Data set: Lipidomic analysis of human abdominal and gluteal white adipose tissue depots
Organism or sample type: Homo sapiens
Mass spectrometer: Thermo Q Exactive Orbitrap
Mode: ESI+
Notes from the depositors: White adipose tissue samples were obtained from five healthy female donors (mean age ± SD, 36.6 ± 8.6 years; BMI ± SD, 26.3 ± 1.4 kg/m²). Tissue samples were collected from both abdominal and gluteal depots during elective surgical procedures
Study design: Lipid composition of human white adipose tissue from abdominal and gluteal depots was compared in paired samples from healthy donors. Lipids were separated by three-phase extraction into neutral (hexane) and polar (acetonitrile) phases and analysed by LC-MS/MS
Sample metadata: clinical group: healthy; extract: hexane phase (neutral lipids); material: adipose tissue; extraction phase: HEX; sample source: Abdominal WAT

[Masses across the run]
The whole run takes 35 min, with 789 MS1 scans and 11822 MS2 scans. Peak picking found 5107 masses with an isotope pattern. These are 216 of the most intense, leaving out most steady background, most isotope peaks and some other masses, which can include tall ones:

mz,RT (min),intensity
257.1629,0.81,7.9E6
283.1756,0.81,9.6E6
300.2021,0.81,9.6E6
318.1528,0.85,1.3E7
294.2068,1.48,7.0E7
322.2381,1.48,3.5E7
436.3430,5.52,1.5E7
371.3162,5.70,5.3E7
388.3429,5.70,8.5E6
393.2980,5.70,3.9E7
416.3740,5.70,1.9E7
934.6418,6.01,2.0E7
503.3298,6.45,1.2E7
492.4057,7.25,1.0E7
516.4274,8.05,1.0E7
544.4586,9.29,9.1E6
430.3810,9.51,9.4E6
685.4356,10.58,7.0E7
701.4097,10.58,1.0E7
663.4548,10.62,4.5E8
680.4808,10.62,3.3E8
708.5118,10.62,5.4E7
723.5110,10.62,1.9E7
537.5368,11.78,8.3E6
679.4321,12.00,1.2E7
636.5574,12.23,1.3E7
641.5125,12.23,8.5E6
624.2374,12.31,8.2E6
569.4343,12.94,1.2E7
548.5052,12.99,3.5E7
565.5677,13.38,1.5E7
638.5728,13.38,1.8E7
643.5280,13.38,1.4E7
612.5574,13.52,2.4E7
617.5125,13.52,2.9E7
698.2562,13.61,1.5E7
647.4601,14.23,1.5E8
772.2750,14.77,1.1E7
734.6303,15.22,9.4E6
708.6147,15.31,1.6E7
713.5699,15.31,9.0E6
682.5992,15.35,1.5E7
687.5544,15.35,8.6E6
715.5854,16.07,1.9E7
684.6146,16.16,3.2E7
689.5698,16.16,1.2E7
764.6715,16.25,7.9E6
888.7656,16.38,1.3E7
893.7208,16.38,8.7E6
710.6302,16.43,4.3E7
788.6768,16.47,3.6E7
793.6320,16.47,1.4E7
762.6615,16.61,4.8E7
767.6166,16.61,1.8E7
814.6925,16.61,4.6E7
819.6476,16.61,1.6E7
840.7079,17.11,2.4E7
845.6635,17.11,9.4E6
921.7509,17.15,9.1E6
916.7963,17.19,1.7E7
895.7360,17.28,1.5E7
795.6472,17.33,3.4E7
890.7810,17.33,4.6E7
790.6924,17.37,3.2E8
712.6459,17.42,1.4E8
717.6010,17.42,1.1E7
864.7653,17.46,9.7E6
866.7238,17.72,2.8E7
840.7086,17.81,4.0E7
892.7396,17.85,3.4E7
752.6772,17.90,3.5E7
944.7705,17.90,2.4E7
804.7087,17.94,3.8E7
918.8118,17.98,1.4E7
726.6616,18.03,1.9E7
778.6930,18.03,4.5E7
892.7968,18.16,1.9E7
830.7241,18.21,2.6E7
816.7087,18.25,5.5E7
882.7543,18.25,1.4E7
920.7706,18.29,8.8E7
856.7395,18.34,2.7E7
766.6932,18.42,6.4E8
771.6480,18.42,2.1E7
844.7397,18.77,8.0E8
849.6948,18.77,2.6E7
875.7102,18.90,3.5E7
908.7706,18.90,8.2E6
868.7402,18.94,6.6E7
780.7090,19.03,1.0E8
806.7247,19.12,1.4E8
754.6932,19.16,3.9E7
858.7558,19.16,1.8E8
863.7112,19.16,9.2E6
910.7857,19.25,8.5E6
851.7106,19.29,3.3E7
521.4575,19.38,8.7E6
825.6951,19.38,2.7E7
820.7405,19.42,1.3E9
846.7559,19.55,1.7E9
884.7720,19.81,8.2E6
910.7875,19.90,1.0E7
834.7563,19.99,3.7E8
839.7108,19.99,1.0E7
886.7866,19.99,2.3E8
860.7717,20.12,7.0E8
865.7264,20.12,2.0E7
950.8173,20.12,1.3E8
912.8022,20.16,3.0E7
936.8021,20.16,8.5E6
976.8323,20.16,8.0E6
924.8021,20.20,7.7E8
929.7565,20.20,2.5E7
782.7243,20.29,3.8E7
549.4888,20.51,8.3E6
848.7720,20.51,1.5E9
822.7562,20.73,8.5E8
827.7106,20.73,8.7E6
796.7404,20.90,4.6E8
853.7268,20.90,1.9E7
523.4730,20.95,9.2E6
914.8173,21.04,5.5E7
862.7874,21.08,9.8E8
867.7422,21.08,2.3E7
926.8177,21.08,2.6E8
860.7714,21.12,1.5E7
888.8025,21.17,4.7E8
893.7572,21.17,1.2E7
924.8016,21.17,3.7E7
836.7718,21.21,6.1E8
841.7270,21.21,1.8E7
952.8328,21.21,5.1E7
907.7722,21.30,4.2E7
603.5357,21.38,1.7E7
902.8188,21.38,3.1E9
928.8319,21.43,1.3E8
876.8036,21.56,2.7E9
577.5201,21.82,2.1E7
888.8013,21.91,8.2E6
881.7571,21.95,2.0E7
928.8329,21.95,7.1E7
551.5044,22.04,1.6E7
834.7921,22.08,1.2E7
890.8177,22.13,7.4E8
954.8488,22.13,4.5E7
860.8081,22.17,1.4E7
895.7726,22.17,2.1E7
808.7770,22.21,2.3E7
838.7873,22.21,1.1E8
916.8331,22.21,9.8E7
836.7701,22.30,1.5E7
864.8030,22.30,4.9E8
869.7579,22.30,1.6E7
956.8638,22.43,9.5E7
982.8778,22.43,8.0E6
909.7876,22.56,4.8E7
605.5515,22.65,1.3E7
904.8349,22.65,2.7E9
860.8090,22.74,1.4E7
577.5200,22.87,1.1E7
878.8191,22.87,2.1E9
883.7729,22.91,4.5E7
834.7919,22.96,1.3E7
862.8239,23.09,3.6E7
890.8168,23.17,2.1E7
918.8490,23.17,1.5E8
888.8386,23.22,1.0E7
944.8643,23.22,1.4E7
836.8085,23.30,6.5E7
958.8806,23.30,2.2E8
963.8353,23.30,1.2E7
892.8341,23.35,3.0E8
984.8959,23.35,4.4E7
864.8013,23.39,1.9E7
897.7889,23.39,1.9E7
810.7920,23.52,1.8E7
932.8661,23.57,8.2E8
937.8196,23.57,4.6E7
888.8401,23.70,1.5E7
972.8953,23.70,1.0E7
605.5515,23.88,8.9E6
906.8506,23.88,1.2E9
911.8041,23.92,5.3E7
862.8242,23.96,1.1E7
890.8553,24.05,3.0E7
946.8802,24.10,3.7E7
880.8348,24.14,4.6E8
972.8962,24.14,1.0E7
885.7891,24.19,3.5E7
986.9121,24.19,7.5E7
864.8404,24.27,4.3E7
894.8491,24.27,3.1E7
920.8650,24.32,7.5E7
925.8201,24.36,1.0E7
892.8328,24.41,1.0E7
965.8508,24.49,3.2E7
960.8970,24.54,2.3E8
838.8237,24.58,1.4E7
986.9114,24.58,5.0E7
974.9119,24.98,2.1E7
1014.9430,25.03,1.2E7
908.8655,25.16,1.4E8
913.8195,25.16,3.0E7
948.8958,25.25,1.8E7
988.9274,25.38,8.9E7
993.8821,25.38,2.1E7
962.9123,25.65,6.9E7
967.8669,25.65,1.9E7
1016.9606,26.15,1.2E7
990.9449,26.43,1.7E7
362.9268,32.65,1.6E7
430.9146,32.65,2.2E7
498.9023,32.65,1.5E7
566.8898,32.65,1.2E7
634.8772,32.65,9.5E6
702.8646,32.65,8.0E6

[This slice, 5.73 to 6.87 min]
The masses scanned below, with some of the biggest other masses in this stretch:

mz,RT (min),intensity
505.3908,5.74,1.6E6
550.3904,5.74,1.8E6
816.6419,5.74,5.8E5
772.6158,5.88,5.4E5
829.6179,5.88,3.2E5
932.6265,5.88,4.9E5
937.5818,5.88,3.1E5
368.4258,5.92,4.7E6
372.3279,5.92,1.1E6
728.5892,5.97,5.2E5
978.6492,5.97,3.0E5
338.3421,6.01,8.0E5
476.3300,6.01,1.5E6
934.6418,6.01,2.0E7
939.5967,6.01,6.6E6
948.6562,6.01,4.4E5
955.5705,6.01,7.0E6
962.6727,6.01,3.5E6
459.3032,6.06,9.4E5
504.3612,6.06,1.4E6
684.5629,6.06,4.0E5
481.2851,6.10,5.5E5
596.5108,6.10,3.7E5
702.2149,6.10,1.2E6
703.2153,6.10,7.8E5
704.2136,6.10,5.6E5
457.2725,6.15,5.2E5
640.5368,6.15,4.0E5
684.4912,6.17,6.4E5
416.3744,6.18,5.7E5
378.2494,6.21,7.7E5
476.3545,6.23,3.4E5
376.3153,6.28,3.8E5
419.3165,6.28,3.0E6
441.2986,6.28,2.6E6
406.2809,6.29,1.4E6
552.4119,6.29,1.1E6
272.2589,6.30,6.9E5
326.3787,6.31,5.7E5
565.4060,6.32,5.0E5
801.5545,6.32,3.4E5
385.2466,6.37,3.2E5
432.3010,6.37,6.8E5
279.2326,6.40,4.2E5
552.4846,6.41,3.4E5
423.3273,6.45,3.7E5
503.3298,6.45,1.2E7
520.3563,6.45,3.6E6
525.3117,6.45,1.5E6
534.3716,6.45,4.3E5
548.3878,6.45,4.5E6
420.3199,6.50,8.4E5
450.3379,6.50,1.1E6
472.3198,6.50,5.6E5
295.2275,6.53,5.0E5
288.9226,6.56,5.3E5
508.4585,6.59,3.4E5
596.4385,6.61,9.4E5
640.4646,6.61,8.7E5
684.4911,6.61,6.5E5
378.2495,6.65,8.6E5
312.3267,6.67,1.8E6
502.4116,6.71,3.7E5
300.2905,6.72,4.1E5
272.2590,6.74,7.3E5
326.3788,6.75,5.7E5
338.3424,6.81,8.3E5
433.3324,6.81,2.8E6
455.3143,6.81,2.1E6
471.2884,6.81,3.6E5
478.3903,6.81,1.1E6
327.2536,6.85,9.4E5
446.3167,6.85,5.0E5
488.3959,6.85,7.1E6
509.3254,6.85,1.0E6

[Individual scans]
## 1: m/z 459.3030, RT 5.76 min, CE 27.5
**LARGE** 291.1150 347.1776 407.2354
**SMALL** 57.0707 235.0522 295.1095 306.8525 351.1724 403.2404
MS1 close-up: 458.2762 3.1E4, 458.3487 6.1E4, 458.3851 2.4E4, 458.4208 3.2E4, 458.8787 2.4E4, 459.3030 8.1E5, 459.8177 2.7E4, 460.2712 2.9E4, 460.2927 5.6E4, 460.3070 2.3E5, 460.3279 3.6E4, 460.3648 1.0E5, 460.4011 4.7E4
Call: [M+H]+ of C28H43O3P; best candidate, uncertain: bis(2,4-ditert-butylphenyl) hydrogen phosphite, CC(C)(C)c1ccc(OP(O)Oc2ccc(C(C)(C)C)cc2C(C)(C)C)c(C(C)(C)C)c1. Likely class: Benzene and substituted derivatives.
Annotated peaks: m/z 403.2404 C24H36O3P+ (C4H8 lost) | m/z 347.1776 C20H28O3P+ (C8H16 lost) | m/z 291.1150 C16H20O3P+ (C12H24 lost) | m/z 235.0522 C12H12O3P+ | m/z 57.0707 C4H9+
Ranked candidates for C28H43O3P [M+H]+: bis(2,4-ditert-butylphenyl) hydrogen phosphite, CC(C)(C)c1ccc(OP(O)Oc2ccc(C(C)(C)C)cc2C(C)(C)C)c(C(C)(C)C)c1, p=0.60 | something else, p=0.40

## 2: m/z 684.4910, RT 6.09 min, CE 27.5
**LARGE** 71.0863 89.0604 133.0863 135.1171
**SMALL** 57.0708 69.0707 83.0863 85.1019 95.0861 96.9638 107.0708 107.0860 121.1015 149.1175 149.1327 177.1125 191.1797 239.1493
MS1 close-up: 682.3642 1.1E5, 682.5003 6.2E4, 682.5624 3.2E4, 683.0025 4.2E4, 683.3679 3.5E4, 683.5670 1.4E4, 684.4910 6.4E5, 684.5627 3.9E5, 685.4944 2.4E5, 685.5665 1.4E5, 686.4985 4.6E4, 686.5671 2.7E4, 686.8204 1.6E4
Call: Best ion formula, uncertain: C34H70NO12+.
Annotated peaks: m/z 239.1493 C10H23O6+ | m/z 191.1797 C14H23+ | m/z 177.1125 C8H17O4+ | m/z 133.0863 C6H13O3+ | m/z 107.0860 C8H11+ | m/z 107.0708 C4H11O3+ | m/z 95.0861 C7H11+ | m/z 89.0604 C4H9O2+ | m/z 85.1019 C6H13+ | m/z 83.0863 C6H11+ | m/z 71.0863 C5H11+ | m/z 69.0707 C5H9+ | m/z 57.0708 C4H9+
Ranked candidates for C34H66O12 [M+NH4]+: CC(C)CC(C)(C#CC(C)(CC(C)C)OCCOCCOCCOCCOCCO)OCCOCCOCCOCCOCCO, p=0.35 | something else, p=0.65

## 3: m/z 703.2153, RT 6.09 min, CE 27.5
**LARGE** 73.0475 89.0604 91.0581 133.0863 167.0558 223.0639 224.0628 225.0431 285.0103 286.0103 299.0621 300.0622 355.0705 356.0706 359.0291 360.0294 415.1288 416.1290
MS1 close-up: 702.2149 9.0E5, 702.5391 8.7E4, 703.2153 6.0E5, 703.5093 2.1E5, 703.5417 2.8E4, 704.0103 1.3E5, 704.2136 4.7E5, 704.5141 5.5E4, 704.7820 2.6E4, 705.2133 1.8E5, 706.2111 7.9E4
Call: Small ions: 133.0863 C6H13O3+, 89.0604 C4H9O2+. Formula: undetermined. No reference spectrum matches.

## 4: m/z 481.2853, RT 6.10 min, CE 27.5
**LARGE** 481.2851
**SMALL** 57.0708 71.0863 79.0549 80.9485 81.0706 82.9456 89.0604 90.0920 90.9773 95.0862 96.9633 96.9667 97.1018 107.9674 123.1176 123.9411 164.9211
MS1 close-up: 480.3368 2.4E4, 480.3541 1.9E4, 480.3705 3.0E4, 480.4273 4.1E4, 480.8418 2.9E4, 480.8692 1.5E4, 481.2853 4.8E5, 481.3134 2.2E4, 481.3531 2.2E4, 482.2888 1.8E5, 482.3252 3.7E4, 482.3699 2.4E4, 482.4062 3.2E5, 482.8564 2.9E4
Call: This mass peaks at the same time as that of scan 1, and the two masses fit one molecule, C28H43O3P, as [M+H]+ there and [M+Na]+ here. The ion is then C28H43NaO3P+.

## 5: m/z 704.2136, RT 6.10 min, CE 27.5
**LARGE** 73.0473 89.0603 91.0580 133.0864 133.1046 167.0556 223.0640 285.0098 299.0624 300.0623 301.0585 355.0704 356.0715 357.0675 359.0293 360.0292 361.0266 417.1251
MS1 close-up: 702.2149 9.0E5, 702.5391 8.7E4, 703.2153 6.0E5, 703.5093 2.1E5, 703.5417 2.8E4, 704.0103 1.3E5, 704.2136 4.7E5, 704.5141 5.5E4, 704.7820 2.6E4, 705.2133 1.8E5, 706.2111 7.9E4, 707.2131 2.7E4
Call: Small ions: 133.0864 C6H13O3+, 89.0603 C4H9O2+. Formula: undetermined. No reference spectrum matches.

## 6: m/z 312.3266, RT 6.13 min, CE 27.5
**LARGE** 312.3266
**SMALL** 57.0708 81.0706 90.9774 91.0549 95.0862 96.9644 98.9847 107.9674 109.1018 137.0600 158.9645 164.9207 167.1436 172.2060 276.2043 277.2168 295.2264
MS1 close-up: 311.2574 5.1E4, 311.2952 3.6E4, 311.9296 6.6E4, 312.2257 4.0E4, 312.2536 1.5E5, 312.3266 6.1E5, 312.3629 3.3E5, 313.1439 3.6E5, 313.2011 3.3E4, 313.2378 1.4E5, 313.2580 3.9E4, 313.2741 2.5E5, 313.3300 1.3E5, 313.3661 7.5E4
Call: Best ion formula, uncertain: C20H42NO+. The call may need more than this one scan. The spectrum may be mixed.

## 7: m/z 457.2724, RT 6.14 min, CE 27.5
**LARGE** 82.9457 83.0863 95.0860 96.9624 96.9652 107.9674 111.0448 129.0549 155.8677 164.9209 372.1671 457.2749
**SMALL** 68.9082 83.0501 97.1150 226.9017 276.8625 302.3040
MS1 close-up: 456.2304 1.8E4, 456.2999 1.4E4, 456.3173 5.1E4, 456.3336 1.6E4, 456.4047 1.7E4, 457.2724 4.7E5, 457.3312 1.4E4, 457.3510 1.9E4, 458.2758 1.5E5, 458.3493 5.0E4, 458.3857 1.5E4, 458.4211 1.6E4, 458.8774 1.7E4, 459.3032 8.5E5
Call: Ion formula C26H42KO4+; adduct and structure open. This ion alone may not settle the call.

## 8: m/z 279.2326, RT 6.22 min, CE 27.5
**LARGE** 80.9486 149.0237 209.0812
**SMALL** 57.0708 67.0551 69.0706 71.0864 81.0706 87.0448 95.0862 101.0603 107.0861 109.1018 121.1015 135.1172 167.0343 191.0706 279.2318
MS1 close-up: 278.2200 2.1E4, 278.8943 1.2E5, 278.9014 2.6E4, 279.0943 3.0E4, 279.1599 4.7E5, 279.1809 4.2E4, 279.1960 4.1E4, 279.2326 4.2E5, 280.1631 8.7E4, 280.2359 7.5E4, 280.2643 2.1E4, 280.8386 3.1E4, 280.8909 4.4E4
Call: Ion formula C18H31O2+; adduct and structure open. This ion alone may not settle the call. Much of the strong signal is not assigned to this ion. The spectrum may be mixed.

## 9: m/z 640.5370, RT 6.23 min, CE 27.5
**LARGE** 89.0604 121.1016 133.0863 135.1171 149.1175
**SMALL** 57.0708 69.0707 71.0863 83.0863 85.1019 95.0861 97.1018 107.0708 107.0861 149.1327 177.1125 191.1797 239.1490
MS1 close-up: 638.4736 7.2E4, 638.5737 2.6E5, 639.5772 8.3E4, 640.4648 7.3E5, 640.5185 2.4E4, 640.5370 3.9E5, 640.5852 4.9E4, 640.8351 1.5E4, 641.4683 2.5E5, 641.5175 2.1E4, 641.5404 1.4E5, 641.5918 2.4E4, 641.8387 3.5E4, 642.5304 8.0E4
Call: C34H74NO9+; most likely C34H70O9 as [M+NH4]+. No structure assigned. The spectrum may be mixed.
Annotated peaks: m/z 191.1797 C14H23+ | m/z 107.0861 C8H11+ | m/z 107.0708 C4H11O3+ | m/z 97.1018 C7H13+ | m/z 95.0861 C7H11+ | m/z 85.1019 C6H13+ | m/z 83.0863 C6H11+ | m/z 71.0863 C5H11+ | m/z 69.0707 C5H9+ | m/z 57.0708 C4H9+
Ranked candidates for C34H70O9 [M+NH4]+: CCCCCCCCCCCCCCCCCCOCCOCCOCCOCCOCCOCCOCCOCCO, p=0.48 | something else, p=0.52

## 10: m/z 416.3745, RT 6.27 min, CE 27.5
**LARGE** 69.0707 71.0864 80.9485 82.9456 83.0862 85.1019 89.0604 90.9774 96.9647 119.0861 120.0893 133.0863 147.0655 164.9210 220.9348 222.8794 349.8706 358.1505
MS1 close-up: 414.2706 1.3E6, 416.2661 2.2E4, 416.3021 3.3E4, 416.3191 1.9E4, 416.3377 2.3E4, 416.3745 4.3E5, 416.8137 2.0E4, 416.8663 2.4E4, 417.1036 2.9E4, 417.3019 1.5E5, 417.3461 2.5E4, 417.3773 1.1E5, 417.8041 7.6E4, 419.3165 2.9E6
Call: Best ion formula, uncertain: C24H50NO4+. Much of the strong signal is not assigned to this ion.

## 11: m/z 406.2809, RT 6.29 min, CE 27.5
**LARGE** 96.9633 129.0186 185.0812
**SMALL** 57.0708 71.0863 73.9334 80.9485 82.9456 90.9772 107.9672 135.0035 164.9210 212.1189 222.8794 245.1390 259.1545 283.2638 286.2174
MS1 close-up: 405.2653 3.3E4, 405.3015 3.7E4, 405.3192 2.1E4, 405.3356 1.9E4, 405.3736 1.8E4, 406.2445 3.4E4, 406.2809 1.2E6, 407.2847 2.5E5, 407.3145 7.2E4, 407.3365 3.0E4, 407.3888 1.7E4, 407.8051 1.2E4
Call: [M+NH4]+ of C20H36O7; a weak lead is CCCCCCOC(=O)C(O)(CC(=O)OCCCC)CC(=O)OCCCC or something close to it. Likely class: Carboxylic acids and derivatives.
Annotated peaks: m/z 286.2174 C19H28NO+ | m/z 283.2638 C18H35O2+ (C2H5NO5 lost) | m/z 259.1545 C13H23O5+ (C7H17NO2 lost) | m/z 245.1390 C12H21O5+ (C8H19NO2 lost) | m/z 185.0812 C9H13O4+ | m/z 129.0186 C5H5O4+ | m/z 71.0863 C5H11+ | m/z 57.0708 C4H9+
Ranked candidates for C20H36O7 [M+NH4]+: CCCCCCOC(=O)C(O)(CC(=O)OCCCC)CC(=O)OCCCC, p=0.41 | CCCCCCOC(=O)CC(O)(CC(=O)OCCCC)C(=O)OCCCC (in silico), p=0.07 | something else, p=0.52

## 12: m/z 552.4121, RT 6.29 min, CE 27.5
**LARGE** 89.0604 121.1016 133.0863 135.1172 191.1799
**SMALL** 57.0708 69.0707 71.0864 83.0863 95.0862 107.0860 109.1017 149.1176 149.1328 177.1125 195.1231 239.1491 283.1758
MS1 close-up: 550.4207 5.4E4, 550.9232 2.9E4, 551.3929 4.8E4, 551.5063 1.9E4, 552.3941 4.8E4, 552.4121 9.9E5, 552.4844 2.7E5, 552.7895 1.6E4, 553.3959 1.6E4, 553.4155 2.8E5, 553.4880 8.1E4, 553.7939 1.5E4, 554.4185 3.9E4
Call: Best ion formula, uncertain: C28H58NO9+.
Annotated peaks: m/z 283.1758 C12H27O7+ | m/z 239.1491 C10H23O6+ | m/z 195.1231 C8H19O5+ | m/z 191.1799 C14H23+ | m/z 177.1125 C8H17O4+ | m/z 133.0863 C6H13O3+ | m/z 109.1017 C8H13+ | m/z 107.0860 C8H11+ | m/z 95.0862 C7H11+ | m/z 89.0604 C4H9O2+ | m/z 83.0863 C6H11+ | m/z 71.0864 C5H11+ | m/z 69.0707 C5H9+ | m/z 57.0708 C4H9+

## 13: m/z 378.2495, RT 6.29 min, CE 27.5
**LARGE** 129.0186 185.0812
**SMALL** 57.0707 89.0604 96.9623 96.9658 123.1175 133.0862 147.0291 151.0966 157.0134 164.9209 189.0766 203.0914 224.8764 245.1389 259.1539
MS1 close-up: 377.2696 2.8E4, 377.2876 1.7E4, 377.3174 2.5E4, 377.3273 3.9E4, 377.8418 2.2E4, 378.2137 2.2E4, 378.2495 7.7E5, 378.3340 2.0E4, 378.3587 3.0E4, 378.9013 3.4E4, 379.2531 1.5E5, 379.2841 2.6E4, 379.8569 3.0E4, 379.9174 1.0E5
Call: [M+NH4]+ of C18H32O7, probably Tributyl citrate, CCCCOC(=O)CC(O)(CC(=O)OCCCC)C(=O)OCCCC. Likely class: Carboxylic acids and derivatives.
Annotated peaks: m/z 245.1389 C12H21O5+ (piece *C(O)(CC(=O)OCCCC)C(=O)OCCCC) | m/z 185.0812 C9H13O4+ | m/z 157.0134 C6H5O5+ | m/z 129.0186 C5H5O4+ | m/z 89.0604 C4H9O2+ | m/z 57.0707 C4H9+ (piece *CCCC)
Ranked candidates for C18H32O7 [M+NH4]+: Tributyl citrate, CCCCOC(=O)CC(O)(CC(=O)OCCCC)C(=O)OCCCC, p=0.72 | tris(2-methylpropyl) 2-hydroxypropane-1,2,3-tricarboxylate, CC(C)COC(=O)CC(O)(CC(=O)OCC(C)C)C(=O)OCC(C)C, p=0.05 | dibutyl 2-(1-butylperoxyethenyl)-2-hydroxybutanedioate, C=C(OOCCCC)C(O)(CC(=O)OCCCC)C(=O)OCCCC, p=0.03 | something else, p=0.20

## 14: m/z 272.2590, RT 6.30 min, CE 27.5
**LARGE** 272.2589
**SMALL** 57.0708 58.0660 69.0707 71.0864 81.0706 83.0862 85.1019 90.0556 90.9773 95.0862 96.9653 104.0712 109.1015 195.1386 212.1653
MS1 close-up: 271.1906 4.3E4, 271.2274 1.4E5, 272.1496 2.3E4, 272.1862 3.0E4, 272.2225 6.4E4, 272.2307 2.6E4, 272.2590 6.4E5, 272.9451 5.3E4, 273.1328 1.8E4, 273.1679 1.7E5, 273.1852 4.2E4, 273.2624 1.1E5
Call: [M+H]+ of C16H33NO2; a weak lead is 2-(Dodecyldimethylammonio)acetate, CCCCCCCCCCCC[N+](C)(C)CC(=O)[O-] or something close to it. Likely class: Carboxylic acids and derivatives.
Annotated peaks: m/z 272.2589 precursor | m/z 109.1015 C8H13+ | m/z 104.0712 C4H10NO2+ (C12H24 lost) | m/z 95.0862 C7H11+ | m/z 90.0556 C3H8NO2+ (C13H26 lost) | m/z 85.1019 C6H13+ (C10H21NO2 lost) | m/z 83.0862 C6H11+ (C10H23NO2 lost) | m/z 81.0706 C6H9+ | m/z 71.0864 C5H11+ | m/z 58.0660 C3H8N+ | m/z 57.0708 C4H9+

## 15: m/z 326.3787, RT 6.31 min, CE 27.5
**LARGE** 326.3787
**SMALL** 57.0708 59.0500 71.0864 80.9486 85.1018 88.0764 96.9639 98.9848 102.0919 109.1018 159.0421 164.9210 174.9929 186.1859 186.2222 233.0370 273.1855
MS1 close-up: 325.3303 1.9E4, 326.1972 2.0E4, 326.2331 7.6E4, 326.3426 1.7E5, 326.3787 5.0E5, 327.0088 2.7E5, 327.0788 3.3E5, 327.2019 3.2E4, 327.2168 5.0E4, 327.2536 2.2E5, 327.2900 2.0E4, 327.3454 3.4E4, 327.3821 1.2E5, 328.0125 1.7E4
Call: Best ion formula, uncertain: C22H48N+.

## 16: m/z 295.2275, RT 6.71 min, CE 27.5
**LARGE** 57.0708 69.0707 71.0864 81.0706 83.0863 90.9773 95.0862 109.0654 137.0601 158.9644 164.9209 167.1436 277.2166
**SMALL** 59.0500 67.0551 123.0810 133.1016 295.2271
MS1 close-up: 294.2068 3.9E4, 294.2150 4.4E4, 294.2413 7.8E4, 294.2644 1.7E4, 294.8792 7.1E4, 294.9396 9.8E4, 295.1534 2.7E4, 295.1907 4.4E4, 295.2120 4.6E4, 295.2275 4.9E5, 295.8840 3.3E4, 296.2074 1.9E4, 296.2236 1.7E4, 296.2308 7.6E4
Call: Ion formula C18H31O3+; adduct and structure open.
Annotated peaks: m/z 295.2271 precursor | m/z 277.2166 C18H29O2+ (H2O lost) | m/z 167.1436 C11H19O+ (C7H12O2 lost) | m/z 137.0601 C8H9O2+ (C10H22O lost) | m/z 133.1016 C10H13+ (C8H18O3 lost) | m/z 123.0810 C8H11O+ (C10H20O2 lost) | m/z 109.0654 C7H9O+ (C11H22O2 lost) | m/z 95.0862 C7H11+ | m/z 83.0863 C6H11+ | m/z 81.0706 C6H9+ | m/z 71.0864 C5H11+ | m/z 69.0707 C5H9+ | m/z 67.0551 C5H7+ | m/z 59.0500 C3H7O+ | m/z 57.0708 C4H9+

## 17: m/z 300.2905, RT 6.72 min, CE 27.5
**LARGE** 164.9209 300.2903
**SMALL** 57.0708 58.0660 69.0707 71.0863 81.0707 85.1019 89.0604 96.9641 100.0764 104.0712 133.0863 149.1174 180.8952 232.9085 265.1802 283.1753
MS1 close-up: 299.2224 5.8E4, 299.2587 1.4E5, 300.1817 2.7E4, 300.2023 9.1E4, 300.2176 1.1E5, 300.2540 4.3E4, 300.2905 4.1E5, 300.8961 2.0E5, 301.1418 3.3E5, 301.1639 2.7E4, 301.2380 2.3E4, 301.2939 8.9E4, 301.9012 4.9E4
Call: Ion formula C18H38NO2+; adduct and structure open.

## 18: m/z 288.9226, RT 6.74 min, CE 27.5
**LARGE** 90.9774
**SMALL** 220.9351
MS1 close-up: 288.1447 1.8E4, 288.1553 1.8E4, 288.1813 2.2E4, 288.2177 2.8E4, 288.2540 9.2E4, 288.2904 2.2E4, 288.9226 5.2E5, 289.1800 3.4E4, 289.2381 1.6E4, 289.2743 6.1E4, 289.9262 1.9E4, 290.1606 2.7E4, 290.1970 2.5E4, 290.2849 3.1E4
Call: Likely inorganic or metal-containing ion.

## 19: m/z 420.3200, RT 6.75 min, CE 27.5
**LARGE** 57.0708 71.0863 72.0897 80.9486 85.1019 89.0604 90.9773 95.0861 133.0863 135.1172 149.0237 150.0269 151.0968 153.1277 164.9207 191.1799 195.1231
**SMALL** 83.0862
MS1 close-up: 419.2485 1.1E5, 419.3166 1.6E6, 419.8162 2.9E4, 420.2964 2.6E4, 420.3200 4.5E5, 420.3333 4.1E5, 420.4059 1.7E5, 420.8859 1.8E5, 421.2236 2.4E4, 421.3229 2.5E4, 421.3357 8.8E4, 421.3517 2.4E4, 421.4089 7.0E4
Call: [M+H]+ of C26H42O4; a weak lead is Diisononyl phthalate, CC(C)CCCCCCOC(=O)c1ccccc1C(=O)OCCCCCCC(C)C or something close to it. Likely class: Benzene and substituted derivatives. The selected precursor is its M+1 isotope peak. The spectrum may be mixed.

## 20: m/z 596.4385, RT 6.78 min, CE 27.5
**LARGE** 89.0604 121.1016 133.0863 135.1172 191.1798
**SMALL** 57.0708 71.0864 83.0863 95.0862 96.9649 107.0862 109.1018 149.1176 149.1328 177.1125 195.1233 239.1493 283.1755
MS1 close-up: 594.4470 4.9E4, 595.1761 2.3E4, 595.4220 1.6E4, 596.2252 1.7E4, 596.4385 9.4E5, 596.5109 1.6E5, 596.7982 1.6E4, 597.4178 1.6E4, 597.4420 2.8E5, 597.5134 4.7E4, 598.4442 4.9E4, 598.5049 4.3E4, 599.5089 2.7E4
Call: Best ion formula, uncertain: C30H62NO10+.
Annotated peaks: m/z 283.1755 C12H27O7+ | m/z 239.1493 C10H23O6+ | m/z 195.1233 C8H19O5+ | m/z 191.1798 C14H23+ | m/z 177.1125 C8H17O4+ | m/z 133.0863 C6H13O3+ | m/z 109.1018 C8H13+ | m/z 107.0862 C8H11+ | m/z 95.0862 C7H11+ | m/z 89.0604 C4H9O2+ | m/z 83.0863 C6H11+ | m/z 71.0864 C5H11+ | m/z 57.0708 C4H9+

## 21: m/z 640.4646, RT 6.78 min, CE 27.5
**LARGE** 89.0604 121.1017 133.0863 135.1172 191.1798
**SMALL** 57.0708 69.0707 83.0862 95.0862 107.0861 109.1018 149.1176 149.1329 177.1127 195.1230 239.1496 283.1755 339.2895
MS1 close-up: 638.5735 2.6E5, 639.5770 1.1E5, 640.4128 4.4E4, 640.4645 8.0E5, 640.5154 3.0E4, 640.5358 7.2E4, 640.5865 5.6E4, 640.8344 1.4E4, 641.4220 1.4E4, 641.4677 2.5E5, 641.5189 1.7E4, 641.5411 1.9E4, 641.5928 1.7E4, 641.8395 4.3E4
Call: Best ion formula, uncertain: C32H66NO11+. The call may need more than this one scan.
Annotated peaks: m/z 283.1755 C12H27O7+ | m/z 239.1496 C10H23O6+ | m/z 195.1230 C8H19O5+ | m/z 191.1798 C14H23+ | m/z 177.1127 C8H17O4+ | m/z 133.0863 C6H13O3+ | m/z 109.1018 C8H13+ | m/z 107.0861 C8H11+ | m/z 95.0862 C7H11+ | m/z 89.0604 C4H9O2+ | m/z 83.0862 C6H11+ | m/z 69.0707 C5H9+ | m/z 57.0708 C4H9+

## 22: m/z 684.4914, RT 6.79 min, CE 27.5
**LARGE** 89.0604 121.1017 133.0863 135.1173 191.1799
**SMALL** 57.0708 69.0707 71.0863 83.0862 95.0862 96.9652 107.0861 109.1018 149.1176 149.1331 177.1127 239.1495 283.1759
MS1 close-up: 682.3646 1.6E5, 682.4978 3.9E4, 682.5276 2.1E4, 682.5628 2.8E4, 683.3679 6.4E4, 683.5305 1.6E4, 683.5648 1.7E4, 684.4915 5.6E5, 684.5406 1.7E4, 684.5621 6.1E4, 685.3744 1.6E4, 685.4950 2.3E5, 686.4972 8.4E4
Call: C34H70NO12+; most likely C34H66O12 as [M+NH4]+. No structure assigned.
Annotated peaks: m/z 283.1759 C12H27O7+ | m/z 239.1495 C10H23O6+ | m/z 191.1799 C14H23+ | m/z 177.1127 C8H17O4+ | m/z 133.0863 C6H13O3+ | m/z 109.1018 C8H13+ | m/z 107.0861 C8H11+ | m/z 95.0862 C7H11+ | m/z 89.0604 C4H9O2+ | m/z 83.0862 C6H11+ | m/z 71.0863 C5H11+ | m/z 69.0707 C5H9+ | m/z 57.0708 C4H9+
Ranked candidates for C34H66O12 [M+NH4]+: CC(C)CC(C)(C#CC(C)(CC(C)C)OCCOCCOCCOCCOCCO)OCCOCCOCCOCCOCCO, p=0.35 | something else, p=0.65

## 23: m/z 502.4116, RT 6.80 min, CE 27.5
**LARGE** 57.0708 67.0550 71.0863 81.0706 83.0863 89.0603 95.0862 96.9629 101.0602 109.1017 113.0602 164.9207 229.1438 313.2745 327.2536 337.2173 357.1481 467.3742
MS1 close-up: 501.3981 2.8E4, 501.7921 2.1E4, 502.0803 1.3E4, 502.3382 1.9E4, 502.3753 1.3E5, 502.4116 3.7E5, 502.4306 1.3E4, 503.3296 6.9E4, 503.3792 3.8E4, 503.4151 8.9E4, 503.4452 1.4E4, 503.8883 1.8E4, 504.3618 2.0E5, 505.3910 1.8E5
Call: Best ion formula, uncertain: C28H56NO6+. Likely class: Glycerolipids.
Annotated peaks: m/z 467.3742 C28H51O5+ (H2O + NH3 lost) | m/z 327.2536 C19H35O4+ (C9H21NO2 lost) | m/z 313.2745 C19H37O3+ (C9H19NO3 lost) | m/z 229.1438 C12H21O4+ | m/z 113.0602 C6H9O2+ | m/z 109.1017 C8H13+ | m/z 101.0602 C5H9O2+ | m/z 95.0862 C7H11+ | m/z 83.0863 C6H11+ | m/z 81.0706 C6H9+ | m/z 71.0863 C5H11+ | m/z 67.0550 C5H7+ | m/z 57.0708 C4H9+

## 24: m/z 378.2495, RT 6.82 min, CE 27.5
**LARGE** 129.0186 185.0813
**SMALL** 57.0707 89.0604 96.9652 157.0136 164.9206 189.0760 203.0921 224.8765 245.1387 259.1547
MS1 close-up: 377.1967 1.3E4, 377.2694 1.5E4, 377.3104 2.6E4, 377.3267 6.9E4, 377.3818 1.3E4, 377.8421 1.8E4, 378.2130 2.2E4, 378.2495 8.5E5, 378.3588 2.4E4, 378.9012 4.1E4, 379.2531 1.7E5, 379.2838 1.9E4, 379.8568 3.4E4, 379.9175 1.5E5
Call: [M+NH4]+ of C18H32O7, probably Tributyl citrate, CCCCOC(=O)CC(O)(CC(=O)OCCCC)C(=O)OCCCC. Likely class: Carboxylic acids and derivatives.
Annotated peaks: m/z 259.1547 C13H23O5+ (C5H13NO2 lost) | m/z 245.1387 C12H21O5+ (piece *C(O)(CC(=O)OCCCC)C(=O)OCCCC) | m/z 185.0813 C9H13O4+ | m/z 157.0136 C6H5O5+ | m/z 129.0186 C5H5O4+ | m/z 57.0707 C4H9+ (piece *CCCC)
Ranked candidates for C18H32O7 [M+NH4]+: Tributyl citrate, CCCCOC(=O)CC(O)(CC(=O)OCCCC)C(=O)OCCCC, p=0.73 | tris(2-methylpropyl) 2-hydroxypropane-1,2,3-tricarboxylate, CC(C)COC(=O)CC(O)(CC(=O)OCC(C)C)C(=O)OCC(C)C, p=0.05 | dibutyl 2-(1-butylperoxyethenyl)-2-hydroxybutanedioate, C=C(OOCCCC)C(O)(CC(=O)OCCCC)C(=O)OCCCC, p=0.03 | something else, p=0.19

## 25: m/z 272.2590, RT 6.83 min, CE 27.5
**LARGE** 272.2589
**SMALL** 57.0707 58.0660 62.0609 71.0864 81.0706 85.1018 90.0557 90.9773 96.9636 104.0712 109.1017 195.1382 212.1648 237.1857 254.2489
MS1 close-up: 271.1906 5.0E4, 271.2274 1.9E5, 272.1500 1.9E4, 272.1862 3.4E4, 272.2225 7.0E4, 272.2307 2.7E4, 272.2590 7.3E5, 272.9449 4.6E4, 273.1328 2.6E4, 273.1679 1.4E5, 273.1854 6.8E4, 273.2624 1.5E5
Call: [M+H]+ of C16H33NO2; a weak lead is 2-(Dodecyldimethylammonio)acetate, CCCCCCCCCCCC[N+](C)(C)CC(=O)[O-] or something close to it. Likely class: Carboxylic acids and derivatives.
Annotated peaks: m/z 272.2589 precursor | m/z 104.0712 C4H10NO2+ (C12H24 lost) | m/z 90.0557 C3H8NO2+ (C13H26 lost) | m/z 85.1018 C6H13+ (C10H21NO2 lost) | m/z 81.0706 C6H9+ | m/z 71.0864 C5H11+ | m/z 58.0660 C3H8N+ | m/z 57.0707 C4H9+

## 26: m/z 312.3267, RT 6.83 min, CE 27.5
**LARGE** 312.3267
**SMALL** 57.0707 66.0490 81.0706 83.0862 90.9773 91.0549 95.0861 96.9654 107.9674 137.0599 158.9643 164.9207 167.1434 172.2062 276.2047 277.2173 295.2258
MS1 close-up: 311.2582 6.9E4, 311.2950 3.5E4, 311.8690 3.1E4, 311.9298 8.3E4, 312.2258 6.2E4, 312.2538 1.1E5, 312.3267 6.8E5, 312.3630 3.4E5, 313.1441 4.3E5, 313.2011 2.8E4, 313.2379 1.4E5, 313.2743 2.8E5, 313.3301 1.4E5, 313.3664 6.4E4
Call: Best ion formula, uncertain: C20H42NO+. The call may need more than this one scan. The spectrum may be mixed.

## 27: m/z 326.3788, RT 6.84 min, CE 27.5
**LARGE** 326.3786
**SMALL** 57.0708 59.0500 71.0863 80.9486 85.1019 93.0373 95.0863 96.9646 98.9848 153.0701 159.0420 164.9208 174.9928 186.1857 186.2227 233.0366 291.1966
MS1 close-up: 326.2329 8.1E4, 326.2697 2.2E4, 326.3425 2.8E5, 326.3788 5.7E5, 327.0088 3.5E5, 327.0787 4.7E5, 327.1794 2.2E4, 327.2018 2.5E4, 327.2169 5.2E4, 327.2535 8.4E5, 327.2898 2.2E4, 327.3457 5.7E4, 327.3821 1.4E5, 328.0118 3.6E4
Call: Best ion formula, uncertain: C22H48N+.

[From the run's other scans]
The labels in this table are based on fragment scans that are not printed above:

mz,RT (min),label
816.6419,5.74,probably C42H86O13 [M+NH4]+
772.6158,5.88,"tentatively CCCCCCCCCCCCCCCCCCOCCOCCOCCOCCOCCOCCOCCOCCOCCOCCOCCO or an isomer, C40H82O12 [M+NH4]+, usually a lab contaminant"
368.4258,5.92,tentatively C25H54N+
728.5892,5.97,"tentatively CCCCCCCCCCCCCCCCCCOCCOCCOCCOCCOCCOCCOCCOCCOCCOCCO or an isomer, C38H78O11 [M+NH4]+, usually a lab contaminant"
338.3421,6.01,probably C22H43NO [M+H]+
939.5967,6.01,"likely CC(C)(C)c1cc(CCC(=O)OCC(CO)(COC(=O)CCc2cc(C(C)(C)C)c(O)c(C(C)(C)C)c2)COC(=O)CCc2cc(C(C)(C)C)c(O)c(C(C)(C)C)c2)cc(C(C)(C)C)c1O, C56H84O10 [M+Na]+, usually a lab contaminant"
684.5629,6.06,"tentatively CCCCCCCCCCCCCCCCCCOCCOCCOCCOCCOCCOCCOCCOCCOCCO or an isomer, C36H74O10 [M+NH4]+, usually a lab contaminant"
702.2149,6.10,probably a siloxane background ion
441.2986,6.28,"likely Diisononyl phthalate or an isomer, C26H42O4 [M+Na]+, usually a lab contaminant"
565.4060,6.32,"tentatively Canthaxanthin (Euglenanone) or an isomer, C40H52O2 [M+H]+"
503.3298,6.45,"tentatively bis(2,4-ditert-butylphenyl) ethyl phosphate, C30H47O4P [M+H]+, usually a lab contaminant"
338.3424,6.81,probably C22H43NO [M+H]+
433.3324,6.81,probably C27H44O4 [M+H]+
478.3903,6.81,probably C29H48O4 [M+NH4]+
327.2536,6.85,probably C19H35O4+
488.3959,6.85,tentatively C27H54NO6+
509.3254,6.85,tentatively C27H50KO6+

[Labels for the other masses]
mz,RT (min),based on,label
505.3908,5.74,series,"probably an ethoxylated polymer, one of a series 44.026 Da apart in neutral mass"
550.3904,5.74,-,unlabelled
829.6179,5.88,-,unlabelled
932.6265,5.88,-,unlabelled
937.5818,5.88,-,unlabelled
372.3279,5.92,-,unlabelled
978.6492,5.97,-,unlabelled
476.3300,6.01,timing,"probably [M+NH4]+ of the molecule that gives 459.3032 (C28H43O3P), usually a lab contaminant"
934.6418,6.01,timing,"probably [M+NH4]+ of the molecule that gives 939.5967 (C56H84O10), usually a lab contaminant"
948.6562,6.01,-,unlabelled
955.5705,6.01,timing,"probably [M+K]+ of the molecule that gives 939.5967 (C56H84O10), usually a lab contaminant"
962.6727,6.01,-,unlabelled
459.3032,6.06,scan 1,"tentatively bis(2,4-ditert-butylphenyl) hydrogen phosphite, C28H43O3P [M+H]+, usually a lab contaminant"
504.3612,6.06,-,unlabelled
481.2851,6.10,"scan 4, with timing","probably [M+Na]+ of the molecule that gives 459.3032 (C28H43O3P), usually a lab contaminant"
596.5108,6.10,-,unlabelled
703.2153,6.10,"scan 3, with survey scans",probably an isotope peak of 702.2149
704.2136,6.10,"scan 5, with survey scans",probably an isotope peak of 702.2149
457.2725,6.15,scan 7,probably C26H42KO4+
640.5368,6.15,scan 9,probably C34H70O9 [M+NH4]+ (the spectrum may be mixed)
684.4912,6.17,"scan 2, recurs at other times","tentatively C34H70NO12+ (perhaps background, or a peak's tail)"
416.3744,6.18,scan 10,tentatively C24H50NO4+ (the spectrum may be mixed)
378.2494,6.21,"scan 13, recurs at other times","likely Tributyl citrate, C18H32O7 [M+NH4]+, usually a lab contaminant (perhaps background, or a peak's tail)"
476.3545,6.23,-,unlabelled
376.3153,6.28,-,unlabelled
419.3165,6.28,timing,"probably [M+H]+ of the molecule that gives 441.2986 (likely Diisononyl phthalate or an isomer), usually a lab contaminant"
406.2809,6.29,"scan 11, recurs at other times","tentatively CCCCCCOC(=O)C(O)(CC(=O)OCCCC)CC(=O)OCCCC or an isomer, C20H36O7 [M+NH4]+, usually a lab contaminant (perhaps background, or a peak's tail)"
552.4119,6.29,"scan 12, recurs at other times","tentatively C28H58NO9+ (perhaps background, or a peak's tail)"
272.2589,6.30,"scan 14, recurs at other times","tentatively 2-(Dodecyldimethylammonio)acetate or an isomer, C16H33NO2 [M+H]+, usually a lab contaminant (perhaps background, or a peak's tail)"
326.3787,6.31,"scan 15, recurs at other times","tentatively C22H48N+ (perhaps background, or a peak's tail)"
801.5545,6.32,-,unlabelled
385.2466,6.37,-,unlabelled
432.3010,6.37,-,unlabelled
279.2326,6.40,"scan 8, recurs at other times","probably C18H31O2+ (the spectrum may be mixed) (perhaps background, or a peak's tail)"
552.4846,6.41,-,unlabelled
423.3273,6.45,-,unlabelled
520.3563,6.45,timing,"probably [M+NH4]+ of the molecule that gives 503.3298 (tentatively bis(2,4-ditert-butylphenyl) ethyl phosphate), usually a lab contaminant"
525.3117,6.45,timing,"probably [M+Na]+ of the molecule that gives 503.3298 (tentatively bis(2,4-ditert-butylphenyl) ethyl phosphate), usually a lab contaminant"
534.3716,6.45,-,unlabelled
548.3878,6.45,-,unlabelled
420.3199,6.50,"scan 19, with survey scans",probably an isotope peak of 419.3165
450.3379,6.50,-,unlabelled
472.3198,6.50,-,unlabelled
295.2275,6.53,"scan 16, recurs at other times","C18H31O3+ (perhaps background, or a peak's tail)"
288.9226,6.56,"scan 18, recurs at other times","probably an inorganic or metal-containing ion (perhaps background, or a peak's tail)"
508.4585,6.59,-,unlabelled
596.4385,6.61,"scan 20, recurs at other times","tentatively C30H62NO10+ (perhaps background, or a peak's tail)"
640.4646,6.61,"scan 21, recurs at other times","tentatively C32H66NO11+ (perhaps background, or a peak's tail)"
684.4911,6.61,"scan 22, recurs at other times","probably C34H66O12 [M+NH4]+ (perhaps background, or a peak's tail)"
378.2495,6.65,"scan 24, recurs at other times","likely Tributyl citrate, C18H32O7 [M+NH4]+, usually a lab contaminant (perhaps background, or a peak's tail)"
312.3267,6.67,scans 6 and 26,tentatively C20H42NO+ (the spectrum may be mixed)
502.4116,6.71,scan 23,tentatively C28H56NO6+
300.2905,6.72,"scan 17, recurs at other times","probably C18H38NO2+ (perhaps background, or a peak's tail)"
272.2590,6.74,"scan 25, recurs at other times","tentatively 2-(Dodecyldimethylammonio)acetate or an isomer, C16H33NO2 [M+H]+, usually a lab contaminant (perhaps background, or a peak's tail)"
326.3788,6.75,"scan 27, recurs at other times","tentatively C22H48N+ (perhaps background, or a peak's tail)"
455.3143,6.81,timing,probably [M+Na]+ of the molecule that gives 433.3324 (C27H44O4)
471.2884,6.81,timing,probably [M+K]+ of the molecule that gives 433.3324 (C27H44O4)
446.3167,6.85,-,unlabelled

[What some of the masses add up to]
- At 6.01 min, 3 masses probably come from one molecule, likely CC(C)(C)c1cc(CCC(=O)OCC(CO)(COC(=O)CCc2cc(C(C)(C)C)c(O)c(C(C)(C)C)c2)COC(=O)CCc2cc(C(C)(C)C)c(O)c(C(C)(C)C)c2)cc(C(C)(C)C)c1O (C56H84O10), usually a lab contaminant: 939.5967 [M+Na]+, 934.6418 [M+NH4]+ and 955.5705 [M+K]+.
- At 6.06 min, 3 masses probably come from one molecule, tentatively bis(2,4-ditert-butylphenyl) hydrogen phosphite (C28H43O3P), usually a lab contaminant: 459.3032 [M+H]+, 481.2851 [M+Na]+ and 476.3300 [M+NH4]+.
- At 6.28 min, 2 masses probably come from one molecule, likely Diisononyl phthalate or an isomer (C26H42O4), usually a lab contaminant: 441.2986 [M+Na]+ and 419.3165 [M+H]+.
- At 6.45 min, 3 masses probably come from one molecule, tentatively bis(2,4-ditert-butylphenyl) ethyl phosphate (C30H47O4P), usually a lab contaminant: 503.3298 [M+H]+, 525.3117 [M+Na]+ and 520.3563 [M+NH4]+.
- At 6.81 min, 3 masses probably come from one molecule, C27H44O4: 433.3324 [M+H]+, 455.3143 [M+Na]+ and 471.2884 [M+K]+.